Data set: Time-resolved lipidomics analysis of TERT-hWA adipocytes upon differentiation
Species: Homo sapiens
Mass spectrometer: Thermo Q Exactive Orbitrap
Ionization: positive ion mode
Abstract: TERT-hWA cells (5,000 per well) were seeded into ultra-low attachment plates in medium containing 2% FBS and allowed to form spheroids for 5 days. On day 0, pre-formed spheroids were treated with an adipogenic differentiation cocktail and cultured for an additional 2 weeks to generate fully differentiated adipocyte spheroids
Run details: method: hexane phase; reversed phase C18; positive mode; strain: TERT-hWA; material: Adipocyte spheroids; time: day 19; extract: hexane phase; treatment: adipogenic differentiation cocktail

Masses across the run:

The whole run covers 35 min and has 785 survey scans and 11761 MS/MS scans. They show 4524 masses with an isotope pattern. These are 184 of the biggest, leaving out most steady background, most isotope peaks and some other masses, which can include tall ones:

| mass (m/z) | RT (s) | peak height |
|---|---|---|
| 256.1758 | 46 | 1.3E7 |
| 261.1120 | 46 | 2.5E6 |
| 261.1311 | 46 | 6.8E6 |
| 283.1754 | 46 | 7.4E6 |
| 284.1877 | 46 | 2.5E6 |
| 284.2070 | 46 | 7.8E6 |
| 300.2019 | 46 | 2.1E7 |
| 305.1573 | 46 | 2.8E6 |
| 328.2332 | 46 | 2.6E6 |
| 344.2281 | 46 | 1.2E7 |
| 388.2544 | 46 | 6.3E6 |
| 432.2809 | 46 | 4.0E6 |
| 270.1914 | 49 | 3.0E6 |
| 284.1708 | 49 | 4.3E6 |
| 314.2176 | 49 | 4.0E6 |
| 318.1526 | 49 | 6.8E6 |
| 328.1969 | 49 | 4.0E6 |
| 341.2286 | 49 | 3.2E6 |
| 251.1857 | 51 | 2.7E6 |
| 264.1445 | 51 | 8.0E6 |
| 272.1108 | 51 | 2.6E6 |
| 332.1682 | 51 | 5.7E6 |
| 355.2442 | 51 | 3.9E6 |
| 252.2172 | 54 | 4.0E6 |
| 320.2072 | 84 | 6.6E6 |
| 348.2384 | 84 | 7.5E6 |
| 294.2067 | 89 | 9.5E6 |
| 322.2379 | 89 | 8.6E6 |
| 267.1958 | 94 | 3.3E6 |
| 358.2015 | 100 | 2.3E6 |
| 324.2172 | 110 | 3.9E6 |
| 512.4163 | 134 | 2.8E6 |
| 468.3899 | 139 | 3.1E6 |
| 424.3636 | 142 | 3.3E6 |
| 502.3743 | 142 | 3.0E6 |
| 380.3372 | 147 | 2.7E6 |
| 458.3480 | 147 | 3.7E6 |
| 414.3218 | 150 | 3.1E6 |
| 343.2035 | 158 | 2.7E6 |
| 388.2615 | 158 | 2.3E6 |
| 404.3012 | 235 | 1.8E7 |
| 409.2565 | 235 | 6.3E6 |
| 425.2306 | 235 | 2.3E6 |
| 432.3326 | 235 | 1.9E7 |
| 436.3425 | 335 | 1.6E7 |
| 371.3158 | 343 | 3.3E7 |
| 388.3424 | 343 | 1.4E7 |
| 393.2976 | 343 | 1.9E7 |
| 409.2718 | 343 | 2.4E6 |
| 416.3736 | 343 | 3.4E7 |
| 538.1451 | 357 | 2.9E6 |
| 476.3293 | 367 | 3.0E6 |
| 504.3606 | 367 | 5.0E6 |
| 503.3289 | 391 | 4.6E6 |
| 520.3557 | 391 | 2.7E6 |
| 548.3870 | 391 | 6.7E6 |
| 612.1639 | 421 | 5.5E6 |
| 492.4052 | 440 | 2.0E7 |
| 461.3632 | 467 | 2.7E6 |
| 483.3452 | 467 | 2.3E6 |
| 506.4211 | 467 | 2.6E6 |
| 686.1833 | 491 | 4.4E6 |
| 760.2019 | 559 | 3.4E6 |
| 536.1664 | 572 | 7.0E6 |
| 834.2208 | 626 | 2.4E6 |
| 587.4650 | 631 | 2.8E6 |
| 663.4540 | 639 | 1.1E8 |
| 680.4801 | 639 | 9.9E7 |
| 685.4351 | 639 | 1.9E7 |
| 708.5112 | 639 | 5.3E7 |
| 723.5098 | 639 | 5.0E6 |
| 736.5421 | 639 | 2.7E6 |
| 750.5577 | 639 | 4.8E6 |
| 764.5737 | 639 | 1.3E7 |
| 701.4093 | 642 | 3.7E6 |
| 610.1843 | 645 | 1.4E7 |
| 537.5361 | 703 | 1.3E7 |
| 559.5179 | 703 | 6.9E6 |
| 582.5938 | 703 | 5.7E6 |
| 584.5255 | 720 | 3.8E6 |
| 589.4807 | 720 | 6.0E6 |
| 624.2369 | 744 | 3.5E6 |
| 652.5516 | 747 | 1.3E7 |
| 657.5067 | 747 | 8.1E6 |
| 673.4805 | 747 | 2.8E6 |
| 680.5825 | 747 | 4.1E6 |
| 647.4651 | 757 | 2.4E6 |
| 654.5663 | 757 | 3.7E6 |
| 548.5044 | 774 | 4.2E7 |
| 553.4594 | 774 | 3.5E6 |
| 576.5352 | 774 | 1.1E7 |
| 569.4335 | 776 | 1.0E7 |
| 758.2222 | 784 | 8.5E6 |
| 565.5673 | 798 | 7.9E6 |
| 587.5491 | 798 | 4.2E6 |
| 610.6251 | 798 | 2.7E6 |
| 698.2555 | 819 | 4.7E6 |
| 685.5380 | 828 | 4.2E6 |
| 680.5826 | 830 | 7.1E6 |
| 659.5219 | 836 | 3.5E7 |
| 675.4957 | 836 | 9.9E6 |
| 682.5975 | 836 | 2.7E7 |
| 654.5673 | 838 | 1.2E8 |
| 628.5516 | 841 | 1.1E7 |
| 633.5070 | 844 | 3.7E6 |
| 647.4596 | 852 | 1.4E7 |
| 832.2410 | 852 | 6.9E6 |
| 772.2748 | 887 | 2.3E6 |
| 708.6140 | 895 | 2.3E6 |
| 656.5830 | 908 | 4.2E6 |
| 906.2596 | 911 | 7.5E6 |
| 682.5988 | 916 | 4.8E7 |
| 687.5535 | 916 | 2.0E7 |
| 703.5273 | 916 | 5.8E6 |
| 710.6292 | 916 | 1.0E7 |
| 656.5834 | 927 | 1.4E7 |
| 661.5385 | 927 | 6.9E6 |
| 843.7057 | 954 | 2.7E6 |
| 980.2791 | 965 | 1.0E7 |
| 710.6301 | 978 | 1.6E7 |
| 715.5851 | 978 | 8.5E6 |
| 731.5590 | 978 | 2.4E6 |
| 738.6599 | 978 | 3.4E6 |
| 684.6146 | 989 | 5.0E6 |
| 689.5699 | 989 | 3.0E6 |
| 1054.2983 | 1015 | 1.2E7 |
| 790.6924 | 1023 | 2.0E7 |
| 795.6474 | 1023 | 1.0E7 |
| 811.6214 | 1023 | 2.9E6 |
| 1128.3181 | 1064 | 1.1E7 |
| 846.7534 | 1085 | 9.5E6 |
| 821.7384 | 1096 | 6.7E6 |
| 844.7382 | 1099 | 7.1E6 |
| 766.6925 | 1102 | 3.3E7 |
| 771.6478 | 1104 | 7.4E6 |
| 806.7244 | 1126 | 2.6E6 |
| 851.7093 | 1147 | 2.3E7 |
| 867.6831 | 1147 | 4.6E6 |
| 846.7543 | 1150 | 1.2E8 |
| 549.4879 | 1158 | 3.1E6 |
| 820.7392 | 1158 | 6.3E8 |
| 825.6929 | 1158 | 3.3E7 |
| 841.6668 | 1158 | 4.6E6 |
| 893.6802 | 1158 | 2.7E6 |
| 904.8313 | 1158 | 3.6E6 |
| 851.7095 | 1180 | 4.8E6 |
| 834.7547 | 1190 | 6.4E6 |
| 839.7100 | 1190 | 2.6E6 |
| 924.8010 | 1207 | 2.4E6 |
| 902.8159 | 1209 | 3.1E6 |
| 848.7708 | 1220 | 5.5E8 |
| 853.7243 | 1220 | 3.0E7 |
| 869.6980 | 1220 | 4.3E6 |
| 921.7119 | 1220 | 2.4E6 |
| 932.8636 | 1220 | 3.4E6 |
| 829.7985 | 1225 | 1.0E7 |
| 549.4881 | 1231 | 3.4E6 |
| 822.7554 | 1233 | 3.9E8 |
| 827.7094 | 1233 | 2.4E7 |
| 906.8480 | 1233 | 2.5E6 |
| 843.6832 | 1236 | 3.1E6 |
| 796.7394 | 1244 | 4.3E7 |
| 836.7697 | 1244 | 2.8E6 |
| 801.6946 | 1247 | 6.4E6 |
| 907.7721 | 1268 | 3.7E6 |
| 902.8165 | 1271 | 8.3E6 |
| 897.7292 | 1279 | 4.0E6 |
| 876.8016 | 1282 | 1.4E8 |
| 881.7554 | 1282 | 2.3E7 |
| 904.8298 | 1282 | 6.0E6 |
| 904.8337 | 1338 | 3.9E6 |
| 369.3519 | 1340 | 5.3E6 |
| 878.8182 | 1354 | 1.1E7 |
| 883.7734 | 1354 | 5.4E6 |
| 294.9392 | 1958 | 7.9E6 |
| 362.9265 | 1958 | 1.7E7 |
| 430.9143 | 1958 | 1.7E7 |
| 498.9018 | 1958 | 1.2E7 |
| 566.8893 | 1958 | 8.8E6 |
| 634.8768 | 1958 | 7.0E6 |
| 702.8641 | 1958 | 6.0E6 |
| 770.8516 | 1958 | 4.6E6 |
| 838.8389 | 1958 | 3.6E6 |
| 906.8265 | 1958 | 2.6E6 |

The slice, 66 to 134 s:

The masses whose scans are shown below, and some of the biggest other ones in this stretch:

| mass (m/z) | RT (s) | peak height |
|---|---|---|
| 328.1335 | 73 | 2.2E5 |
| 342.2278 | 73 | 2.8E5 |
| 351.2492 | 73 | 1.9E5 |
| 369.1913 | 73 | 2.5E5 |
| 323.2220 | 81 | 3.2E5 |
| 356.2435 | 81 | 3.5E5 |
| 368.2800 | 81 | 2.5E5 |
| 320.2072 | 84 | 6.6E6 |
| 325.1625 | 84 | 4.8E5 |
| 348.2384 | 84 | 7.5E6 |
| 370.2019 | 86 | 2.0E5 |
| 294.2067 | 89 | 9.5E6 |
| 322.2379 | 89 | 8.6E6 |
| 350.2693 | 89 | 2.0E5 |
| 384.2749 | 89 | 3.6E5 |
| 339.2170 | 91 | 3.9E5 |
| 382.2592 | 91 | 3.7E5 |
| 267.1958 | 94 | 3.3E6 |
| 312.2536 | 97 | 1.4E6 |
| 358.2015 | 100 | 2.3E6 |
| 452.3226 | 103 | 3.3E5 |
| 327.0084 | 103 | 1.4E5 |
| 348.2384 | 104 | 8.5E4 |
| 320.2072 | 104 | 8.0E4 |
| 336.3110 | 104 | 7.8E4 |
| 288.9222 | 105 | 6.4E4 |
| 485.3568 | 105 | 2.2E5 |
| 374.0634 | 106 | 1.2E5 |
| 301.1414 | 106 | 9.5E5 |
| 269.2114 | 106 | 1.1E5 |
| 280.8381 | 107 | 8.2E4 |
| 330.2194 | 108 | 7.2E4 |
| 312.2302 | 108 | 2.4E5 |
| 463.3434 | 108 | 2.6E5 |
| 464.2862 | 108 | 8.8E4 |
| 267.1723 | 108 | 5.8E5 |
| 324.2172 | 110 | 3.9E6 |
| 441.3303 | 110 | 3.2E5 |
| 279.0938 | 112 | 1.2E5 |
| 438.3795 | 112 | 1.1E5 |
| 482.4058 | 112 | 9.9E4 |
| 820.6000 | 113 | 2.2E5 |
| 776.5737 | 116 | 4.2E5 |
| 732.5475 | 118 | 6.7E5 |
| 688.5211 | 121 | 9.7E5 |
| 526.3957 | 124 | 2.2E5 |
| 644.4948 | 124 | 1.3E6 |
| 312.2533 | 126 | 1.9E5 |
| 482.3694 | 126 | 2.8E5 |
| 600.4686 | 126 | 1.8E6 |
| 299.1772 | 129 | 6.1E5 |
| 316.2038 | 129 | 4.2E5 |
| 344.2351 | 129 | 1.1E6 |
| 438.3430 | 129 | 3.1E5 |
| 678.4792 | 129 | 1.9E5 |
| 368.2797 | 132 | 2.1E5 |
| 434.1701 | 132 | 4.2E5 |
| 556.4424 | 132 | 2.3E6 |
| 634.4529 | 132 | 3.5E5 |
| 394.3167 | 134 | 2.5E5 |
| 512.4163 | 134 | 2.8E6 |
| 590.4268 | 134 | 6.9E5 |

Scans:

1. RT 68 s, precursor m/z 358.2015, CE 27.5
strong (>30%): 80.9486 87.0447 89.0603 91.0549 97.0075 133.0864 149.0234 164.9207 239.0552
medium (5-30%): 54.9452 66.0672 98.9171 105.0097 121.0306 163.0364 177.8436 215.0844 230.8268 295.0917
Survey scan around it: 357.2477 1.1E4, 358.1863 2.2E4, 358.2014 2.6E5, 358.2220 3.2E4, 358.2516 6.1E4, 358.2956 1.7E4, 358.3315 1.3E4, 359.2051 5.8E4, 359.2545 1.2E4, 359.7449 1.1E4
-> Best ion formula, uncertain: C21H28NO4+. Some main peaks are unassigned, so the spectrum may be mixed.

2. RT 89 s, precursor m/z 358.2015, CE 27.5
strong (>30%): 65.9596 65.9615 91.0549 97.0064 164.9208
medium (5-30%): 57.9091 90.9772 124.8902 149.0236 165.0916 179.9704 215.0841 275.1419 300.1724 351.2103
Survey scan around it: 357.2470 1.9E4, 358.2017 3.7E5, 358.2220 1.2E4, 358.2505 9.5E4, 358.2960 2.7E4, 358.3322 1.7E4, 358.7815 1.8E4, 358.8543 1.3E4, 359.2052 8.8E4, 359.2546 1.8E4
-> Best ion formula, uncertain: C21H28NO4+. This scan alone may not settle the call. Some main peaks are unassigned, so the spectrum may be mixed.

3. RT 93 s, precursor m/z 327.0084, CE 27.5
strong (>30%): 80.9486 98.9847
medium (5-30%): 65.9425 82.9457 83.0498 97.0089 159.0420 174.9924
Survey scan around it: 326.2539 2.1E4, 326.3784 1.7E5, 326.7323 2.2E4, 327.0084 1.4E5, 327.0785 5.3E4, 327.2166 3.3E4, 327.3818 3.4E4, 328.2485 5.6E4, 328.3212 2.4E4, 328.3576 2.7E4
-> Best ion formula, uncertain: C9H19Cl3O4P+. The spectrum may be mixed.

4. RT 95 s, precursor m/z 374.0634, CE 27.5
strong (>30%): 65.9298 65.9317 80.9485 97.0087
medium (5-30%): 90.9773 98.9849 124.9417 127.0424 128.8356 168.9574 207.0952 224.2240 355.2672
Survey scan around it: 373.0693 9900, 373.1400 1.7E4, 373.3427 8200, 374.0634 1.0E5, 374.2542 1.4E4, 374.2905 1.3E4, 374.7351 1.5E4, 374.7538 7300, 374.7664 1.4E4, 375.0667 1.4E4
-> Reads as inorganic or metal-containing ion. This scan alone may not settle the call. Confidence 0.78.

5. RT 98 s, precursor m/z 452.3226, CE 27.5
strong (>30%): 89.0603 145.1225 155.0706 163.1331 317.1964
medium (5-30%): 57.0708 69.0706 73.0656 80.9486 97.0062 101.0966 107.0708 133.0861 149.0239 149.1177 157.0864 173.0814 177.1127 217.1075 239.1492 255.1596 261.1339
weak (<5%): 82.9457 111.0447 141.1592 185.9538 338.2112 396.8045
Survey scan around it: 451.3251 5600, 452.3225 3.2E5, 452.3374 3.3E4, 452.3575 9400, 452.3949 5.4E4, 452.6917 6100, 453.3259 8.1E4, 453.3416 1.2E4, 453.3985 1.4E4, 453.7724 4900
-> [M+NH4]+ of C22H42O8, probably Bis[2-(2-butoxyethoxy)ethyl] hexandioate, CCCCOCCOCCOC(=O)CCCCC(=O)OCCOCCOCCCC. Confidence 0.71.
Assigned peaks:
  m/z 57.0708 C4H9+
  m/z 69.0706 C5H9+
  m/z 73.0656 C4H9O+
  m/z 89.0603 C4H9O2+
  m/z 101.0966 C6H13O+
  m/z 107.0708 C4H11O3+
  m/z 111.0447 C6H7O2+
  m/z 133.0861 C6H13O3+
  m/z 145.1225 C8H17O2+
  m/z 149.0239 C8H5O3+
  m/z 149.1177 C7H17O3+
  m/z 155.0706 C8H11O3+
  m/z 157.0864 C8H13O3+
  m/z 163.1331 C8H19O3+
  m/z 173.0814 C8H13O4+
  m/z 177.1127 C8H17O4+
  m/z 217.1075 C10H17O5+
  m/z 239.1492 C10H23O6+
Candidates for C22H42O8 [M+NH4]+, with the chance of each:
  Bis[2-(2-butoxyethoxy)ethyl] hexandioate, CCCCOCCOCCOC(=O)CCCCC(=O)OCCOCCOCCCC, p=0.71
  other, p=0.29

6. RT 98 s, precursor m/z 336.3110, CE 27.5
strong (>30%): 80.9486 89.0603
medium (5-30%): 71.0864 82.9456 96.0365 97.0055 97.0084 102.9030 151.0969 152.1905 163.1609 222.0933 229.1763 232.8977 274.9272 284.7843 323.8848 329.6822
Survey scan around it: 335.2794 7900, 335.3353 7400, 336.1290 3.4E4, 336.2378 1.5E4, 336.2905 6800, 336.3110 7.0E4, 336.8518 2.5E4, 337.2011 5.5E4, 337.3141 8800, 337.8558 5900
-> Best ion formula, uncertain: C18H42NO4+. This scan alone may not settle the call. Some main peaks are unassigned, so the spectrum may be mixed. The spectrum may be mixed.

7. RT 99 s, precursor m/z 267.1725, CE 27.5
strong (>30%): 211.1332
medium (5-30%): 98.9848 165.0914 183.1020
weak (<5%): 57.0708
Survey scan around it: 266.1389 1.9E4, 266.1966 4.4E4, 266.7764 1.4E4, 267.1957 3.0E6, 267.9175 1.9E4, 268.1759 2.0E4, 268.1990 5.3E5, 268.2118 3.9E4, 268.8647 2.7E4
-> Composition C12H28O4P+; not identified further. This scan alone may not settle the call. Some main peaks are unassigned, so the spectrum may be mixed. The spectrum may be mixed.

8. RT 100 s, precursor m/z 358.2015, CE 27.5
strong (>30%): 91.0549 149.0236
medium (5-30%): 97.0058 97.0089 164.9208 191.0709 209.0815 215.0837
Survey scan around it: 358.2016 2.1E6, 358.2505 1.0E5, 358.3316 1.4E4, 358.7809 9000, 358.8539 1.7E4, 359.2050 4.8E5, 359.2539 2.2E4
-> Likely formula C21H24O4 ([M+NH4]+, ion C21H28NO4+). Confidence 0.94.
Assigned peaks:
  m/z 91.0549 C7H7+
  m/z 149.0236 C8H5O3+
  m/z 191.0709 C11H11O3+ (C10H17NO lost)
  m/z 209.0815 C11H13O4+ (C10H15N lost)
Candidates for C21H24O4 [M+NH4]+, with the chance of each:
  1-O-butyl 2-O-(1-phenylpropyl) benzene-1,2-dicarboxylate, CCCCOC(=O)c1ccccc1C(=O)OC(CC)c1ccccc1, p=0.11
  1-O-butyl 2-O-(3-phenylpropyl) benzene-1,2-dicarboxylate, CCCCOC(=O)c1ccccc1C(=O)OCCCc1ccccc1, p=0.06
  1-O-butyl 3-O-(3-phenylpropyl) benzene-1,3-dicarboxylate, CCCCOC(=O)c1cccc(C(=O)OCCCc2ccccc2)c1, p=0.03
  other, p=0.80

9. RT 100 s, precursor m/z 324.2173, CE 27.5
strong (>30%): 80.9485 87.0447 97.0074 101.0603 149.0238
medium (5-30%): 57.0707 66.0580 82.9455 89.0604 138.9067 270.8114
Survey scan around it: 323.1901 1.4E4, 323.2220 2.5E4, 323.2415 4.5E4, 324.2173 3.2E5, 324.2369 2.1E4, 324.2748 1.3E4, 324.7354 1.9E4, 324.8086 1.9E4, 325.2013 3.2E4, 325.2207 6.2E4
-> Composition C18H30NO4+; not identified further. Some main peaks are unassigned, so the spectrum may be mixed.

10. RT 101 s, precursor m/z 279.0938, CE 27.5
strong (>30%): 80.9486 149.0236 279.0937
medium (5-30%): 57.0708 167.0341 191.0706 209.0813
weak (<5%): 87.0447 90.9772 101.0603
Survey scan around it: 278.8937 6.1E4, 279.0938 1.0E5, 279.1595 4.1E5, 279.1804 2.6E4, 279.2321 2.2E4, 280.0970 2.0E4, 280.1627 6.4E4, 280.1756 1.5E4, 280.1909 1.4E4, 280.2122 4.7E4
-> Best ion formula, uncertain: C18H16OP+. Some main peaks are unassigned, so the spectrum may be mixed. The spectrum may be mixed.

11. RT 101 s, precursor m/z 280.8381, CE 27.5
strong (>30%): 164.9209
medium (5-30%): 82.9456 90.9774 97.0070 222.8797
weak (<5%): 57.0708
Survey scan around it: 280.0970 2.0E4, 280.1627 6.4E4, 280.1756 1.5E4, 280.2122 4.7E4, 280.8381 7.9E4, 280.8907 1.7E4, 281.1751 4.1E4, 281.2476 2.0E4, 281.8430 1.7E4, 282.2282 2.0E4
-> Reads as inorganic or metal-containing ion. Confidence 0.80. The spectrum may be mixed.

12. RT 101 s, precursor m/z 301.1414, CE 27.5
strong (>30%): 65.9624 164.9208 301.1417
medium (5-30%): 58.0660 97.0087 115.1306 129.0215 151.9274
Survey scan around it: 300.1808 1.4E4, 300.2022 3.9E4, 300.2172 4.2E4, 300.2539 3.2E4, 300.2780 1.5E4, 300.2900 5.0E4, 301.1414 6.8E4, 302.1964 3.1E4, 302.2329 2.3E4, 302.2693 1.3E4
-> Composition C16H22NaO4+; not identified further. Another ion of the same compound would help confirm this. Some main peaks are unassigned, so the spectrum may be mixed. The spectrum may be mixed.

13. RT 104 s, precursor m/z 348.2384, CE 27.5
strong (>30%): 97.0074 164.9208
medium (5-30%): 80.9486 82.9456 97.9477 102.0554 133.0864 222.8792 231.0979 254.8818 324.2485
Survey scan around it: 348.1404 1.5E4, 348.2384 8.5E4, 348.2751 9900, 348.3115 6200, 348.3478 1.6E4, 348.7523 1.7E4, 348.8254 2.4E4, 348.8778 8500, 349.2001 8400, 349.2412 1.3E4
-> Best ion formula, uncertain: C17H34NO6+. This spectrum alone may not be enough to confirm it. Some main peaks are unassigned, so the spectrum may be mixed.

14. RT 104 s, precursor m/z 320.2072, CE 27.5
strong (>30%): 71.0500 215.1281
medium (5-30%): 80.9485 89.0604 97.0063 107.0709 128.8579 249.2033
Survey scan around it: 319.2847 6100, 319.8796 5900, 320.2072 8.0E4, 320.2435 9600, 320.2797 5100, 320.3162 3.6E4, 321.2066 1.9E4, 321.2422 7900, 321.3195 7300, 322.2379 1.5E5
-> [M+NH4]+ of C15H26O6, probably Tributyrin (C4:0), CCCC(=O)OCC(COC(=O)CCC)OC(=O)CCC. Confidence 0.87.
Assigned peaks:
  m/z 71.0500 C4H7O+
  m/z 89.0604 C4H9O2+
  m/z 107.0709 C4H11O3+
  m/z 215.1281 C11H19O4+ (C4H11NO2 lost)
Candidates for C15H26O6 [M+NH4]+, with the chance of each:
  Tributyrin (C4:0), CCCC(=O)OCC(COC(=O)CCC)OC(=O)CCC, p=0.87
  2,3-bis(2-methylpropanoyloxy)propyl 2-methylpropanoate, CC(C)C(=O)OCC(COC(=O)C(C)C)OC(=O)C(C)C, p=0.04
  other, p=0.09

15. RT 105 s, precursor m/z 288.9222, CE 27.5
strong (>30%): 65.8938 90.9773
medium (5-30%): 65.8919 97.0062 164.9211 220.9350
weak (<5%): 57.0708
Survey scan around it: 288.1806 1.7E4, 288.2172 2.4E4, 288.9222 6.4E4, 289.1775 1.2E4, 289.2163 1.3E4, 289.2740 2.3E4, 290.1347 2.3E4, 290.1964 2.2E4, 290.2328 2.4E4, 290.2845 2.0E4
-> Reads as inorganic or metal-containing ion. This scan alone may not settle the call. Confidence 0.78. The spectrum may be mixed.

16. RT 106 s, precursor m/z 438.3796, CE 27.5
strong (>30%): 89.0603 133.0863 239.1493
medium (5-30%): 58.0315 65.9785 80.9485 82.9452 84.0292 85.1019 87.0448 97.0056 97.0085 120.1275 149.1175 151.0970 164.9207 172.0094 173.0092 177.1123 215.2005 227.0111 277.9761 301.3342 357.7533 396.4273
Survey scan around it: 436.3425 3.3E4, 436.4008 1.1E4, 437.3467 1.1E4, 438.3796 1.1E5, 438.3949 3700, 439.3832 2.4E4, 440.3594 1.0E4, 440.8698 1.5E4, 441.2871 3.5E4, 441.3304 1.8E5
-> Likely formula C23H48O6 ([M+NH4]+, ion C23H52NO6+). Confidence 0.75.
Assigned peaks:
  m/z 85.1019 C6H13+
  m/z 87.0448 C4H7O2+
  m/z 149.1175 C7H17O3+
  m/z 151.0970 C6H15O4+
  m/z 215.2005 C13H27O2+
  m/z 239.1493 C10H23O6+ (C13H29N lost)
Candidates for C23H48O6 [M+NH4]+, with the chance of each:
  2-[2-[2-[2-(2-tridecoxyethoxy)ethoxy]ethoxy]ethoxy]ethanol, CCCCCCCCCCCCCOCCOCCOCCOCCOCCO, p=0.38
  CCCCCCCCCC(CCC)OCCOCCOCCOCCOCCO, p=0.03
  other, p=0.59

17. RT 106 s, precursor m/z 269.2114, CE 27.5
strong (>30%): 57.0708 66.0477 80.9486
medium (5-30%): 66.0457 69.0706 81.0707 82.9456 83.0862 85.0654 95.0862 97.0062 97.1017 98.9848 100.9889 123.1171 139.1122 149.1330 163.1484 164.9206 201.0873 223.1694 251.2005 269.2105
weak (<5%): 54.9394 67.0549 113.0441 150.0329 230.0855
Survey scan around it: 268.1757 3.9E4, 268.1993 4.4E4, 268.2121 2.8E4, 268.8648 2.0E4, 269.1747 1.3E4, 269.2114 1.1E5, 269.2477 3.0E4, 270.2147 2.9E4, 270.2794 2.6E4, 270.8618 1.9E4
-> Best ion formula, uncertain: C16H29O3+.

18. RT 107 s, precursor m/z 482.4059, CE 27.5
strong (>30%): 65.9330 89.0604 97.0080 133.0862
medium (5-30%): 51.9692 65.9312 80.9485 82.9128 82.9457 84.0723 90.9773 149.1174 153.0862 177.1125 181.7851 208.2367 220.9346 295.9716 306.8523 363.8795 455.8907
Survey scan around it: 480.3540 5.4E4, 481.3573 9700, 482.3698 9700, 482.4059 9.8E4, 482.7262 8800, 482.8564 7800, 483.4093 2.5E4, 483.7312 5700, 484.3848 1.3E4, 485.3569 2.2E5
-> Likely formula C25H52O7 ([M+NH4]+, ion C25H56NO7+). Some main peaks are unassigned, so the spectrum may be mixed.

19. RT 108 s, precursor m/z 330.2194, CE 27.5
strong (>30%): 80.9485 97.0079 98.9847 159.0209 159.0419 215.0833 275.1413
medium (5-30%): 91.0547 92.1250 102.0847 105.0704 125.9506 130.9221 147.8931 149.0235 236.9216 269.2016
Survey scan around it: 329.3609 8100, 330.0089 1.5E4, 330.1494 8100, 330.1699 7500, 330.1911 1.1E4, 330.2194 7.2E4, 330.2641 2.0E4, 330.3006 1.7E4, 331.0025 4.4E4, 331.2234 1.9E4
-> By mass alone: 105.0704 C8H9+, 91.0547 C7H7+. Often a marker: 91.0547 (benzyl or tropylium); isomers are possible. The spectrum may be mixed.

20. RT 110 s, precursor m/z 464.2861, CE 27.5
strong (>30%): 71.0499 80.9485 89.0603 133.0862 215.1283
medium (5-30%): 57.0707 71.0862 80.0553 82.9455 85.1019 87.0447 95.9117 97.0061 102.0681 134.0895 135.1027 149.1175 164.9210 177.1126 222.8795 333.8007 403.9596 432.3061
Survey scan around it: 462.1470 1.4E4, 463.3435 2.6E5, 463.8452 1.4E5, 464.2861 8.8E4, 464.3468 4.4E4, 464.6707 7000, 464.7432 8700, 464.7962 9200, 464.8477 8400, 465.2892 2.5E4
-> Best ion formula, uncertain: C22H42NO9+. Confidence 0.51. The spectrum may be mixed.
Assigned peaks:
  m/z 57.0707 C4H9+
  m/z 71.0499 C4H7O+
  m/z 71.0862 C5H11+
  m/z 85.1019 C6H13+
  m/z 87.0447 C4H7O2+
  m/z 89.0603 C4H9O2+
  m/z 133.0862 C6H13O3+
  m/z 135.1027 C6H15O3+
  m/z 149.1175 C7H17O3+
  m/z 177.1126 C8H17O4+
  m/z 215.1283 C11H19O4+

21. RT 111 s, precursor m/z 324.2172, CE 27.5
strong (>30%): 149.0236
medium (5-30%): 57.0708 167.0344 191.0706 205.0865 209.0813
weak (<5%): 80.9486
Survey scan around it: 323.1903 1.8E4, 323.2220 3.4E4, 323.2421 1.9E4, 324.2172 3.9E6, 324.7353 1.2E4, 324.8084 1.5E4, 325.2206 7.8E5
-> Likely formula C18H26O4 ([M+NH4]+, ion C18H30NO4+). Confidence 0.94. Likely class: Benzene and substituted derivatives.
Assigned peaks:
  m/z 57.0708 C4H9+
  m/z 149.0236 C8H5O3+
  m/z 167.0344 C8H7O4+ (C10H23N lost)
  m/z 209.0813 C11H13O4+ (C7H17N lost)

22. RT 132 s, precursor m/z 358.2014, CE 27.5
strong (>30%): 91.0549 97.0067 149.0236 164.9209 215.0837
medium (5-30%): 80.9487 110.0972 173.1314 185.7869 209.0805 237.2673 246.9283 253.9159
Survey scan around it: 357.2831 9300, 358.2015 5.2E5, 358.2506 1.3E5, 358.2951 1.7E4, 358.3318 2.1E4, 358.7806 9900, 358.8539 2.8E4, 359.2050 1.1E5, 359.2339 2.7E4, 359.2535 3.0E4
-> Best ion formula, uncertain: C21H28NO4+. Some main peaks are unassigned, so the spectrum may be mixed.

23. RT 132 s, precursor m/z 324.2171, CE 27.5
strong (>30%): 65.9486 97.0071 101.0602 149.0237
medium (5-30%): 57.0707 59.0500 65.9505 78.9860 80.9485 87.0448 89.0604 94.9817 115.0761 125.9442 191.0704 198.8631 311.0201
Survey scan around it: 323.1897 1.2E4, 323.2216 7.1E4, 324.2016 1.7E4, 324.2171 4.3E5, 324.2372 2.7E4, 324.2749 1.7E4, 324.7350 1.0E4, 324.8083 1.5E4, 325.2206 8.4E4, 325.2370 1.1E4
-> Composition C18H30NO4+; not identified further. This scan alone may not settle the call. Some main peaks are unassigned, so the spectrum may be mixed.

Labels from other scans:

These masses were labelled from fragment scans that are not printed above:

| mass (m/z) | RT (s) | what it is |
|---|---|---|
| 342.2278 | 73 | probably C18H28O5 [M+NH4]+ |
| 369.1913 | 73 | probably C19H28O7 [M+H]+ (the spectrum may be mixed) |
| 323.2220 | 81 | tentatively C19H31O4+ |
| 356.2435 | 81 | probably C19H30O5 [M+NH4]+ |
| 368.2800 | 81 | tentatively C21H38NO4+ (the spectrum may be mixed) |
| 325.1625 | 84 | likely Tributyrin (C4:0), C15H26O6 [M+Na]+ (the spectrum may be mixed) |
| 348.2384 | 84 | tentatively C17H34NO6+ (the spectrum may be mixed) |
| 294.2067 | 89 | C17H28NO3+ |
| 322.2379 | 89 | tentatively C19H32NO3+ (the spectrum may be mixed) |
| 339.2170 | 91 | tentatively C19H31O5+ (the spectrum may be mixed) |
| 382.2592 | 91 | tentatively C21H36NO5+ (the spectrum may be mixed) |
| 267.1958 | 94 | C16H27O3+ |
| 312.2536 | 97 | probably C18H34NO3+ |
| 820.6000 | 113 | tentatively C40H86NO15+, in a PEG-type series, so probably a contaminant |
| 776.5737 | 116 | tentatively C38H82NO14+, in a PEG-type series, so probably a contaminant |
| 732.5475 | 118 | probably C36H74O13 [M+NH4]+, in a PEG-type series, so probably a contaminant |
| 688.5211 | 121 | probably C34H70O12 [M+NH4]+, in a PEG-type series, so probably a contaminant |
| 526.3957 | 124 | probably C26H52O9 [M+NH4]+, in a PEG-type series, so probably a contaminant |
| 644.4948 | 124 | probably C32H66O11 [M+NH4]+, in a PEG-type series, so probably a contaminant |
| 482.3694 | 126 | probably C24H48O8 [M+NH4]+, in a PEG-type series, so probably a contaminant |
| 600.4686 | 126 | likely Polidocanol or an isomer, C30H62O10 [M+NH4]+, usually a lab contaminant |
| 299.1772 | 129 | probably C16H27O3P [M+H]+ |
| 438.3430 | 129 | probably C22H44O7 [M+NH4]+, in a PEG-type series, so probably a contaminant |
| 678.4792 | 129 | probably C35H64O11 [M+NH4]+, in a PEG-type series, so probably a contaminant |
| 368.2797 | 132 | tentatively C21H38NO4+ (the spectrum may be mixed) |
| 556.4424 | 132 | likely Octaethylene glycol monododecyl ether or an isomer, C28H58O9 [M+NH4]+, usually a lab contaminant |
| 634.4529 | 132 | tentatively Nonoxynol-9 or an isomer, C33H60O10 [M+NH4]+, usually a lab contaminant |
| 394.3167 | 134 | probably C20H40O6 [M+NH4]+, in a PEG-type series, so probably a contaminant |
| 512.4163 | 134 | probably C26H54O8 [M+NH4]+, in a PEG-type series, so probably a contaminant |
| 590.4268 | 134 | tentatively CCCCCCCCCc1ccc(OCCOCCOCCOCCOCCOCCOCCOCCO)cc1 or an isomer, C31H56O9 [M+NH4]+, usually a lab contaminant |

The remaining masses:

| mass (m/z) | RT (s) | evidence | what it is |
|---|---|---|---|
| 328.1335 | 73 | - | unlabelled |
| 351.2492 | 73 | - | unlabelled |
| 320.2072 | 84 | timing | probably [M+NH4]+ of the molecule that gives 325.1625 (likely Tributyrin (C4:0)) |
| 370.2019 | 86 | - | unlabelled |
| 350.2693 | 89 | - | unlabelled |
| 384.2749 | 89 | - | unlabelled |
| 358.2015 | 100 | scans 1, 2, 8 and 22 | probably C21H24O4 [M+NH4]+ |
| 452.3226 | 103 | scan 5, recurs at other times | likely Bis[2-(2-butoxyethoxy)ethyl] hexandioate, C22H42O8 [M+NH4]+, usually a lab contaminant (perhaps background, or a peak's tail) |
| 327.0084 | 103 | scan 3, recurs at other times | tentatively C9H19Cl3O4P+ (the spectrum may be mixed) (perhaps background, or a peak's tail) |
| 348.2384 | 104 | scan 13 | tentatively C17H34NO6+ (the spectrum may be mixed) |
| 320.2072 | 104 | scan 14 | likely Tributyrin (C4:0), C15H26O6 [M+NH4]+ |
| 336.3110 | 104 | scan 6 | tentatively C18H42NO4+ (the spectrum may be mixed) |
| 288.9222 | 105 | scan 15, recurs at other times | probably an inorganic or metal-containing ion (perhaps background, or a peak's tail) |
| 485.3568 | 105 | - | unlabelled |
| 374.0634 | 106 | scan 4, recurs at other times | probably an inorganic or metal-containing ion (perhaps background, or a peak's tail) |
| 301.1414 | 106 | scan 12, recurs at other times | probably C16H22NaO4+ (the spectrum may be mixed) (perhaps background, or a peak's tail) |
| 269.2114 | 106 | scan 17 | tentatively C16H29O3+ |
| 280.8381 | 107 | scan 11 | probably an inorganic or metal-containing ion |
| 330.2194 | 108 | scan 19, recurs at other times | unlabelled (perhaps background, or a peak's tail) |
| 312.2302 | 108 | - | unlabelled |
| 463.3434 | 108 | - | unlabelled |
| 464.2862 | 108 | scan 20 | tentatively C22H42NO9+ (the spectrum may be mixed) |
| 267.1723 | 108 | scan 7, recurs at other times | probably C12H28O4P+ (the spectrum may be mixed) (perhaps background, or a peak's tail) |
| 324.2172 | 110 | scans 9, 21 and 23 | probably C18H26O4 [M+NH4]+ |
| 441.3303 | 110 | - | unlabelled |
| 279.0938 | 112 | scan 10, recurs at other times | tentatively C18H16OP+ (the spectrum may be mixed) (perhaps background, or a peak's tail) |
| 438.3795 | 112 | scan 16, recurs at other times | probably C23H48O6 [M+NH4]+ (perhaps background, or a peak's tail) |
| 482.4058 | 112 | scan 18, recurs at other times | probably C25H52O7 [M+NH4]+ (the spectrum may be mixed) (perhaps background, or a peak's tail) |
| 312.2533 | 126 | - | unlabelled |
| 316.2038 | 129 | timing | probably [M+NH4]+ of the molecule that gives 299.1772 (C16H27O3P) |
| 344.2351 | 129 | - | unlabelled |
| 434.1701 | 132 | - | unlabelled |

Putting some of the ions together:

- At 84 s, 2 masses probably come from one molecule, likely Tributyrin (C4:0) (C15H26O6): 325.1625 [M+Na]+ and 320.2072 [M+NH4]+.
- At 129 s, 2 masses probably come from one molecule, C16H27O3P: 299.1772 [M+H]+ and 316.2038 [M+NH4]+.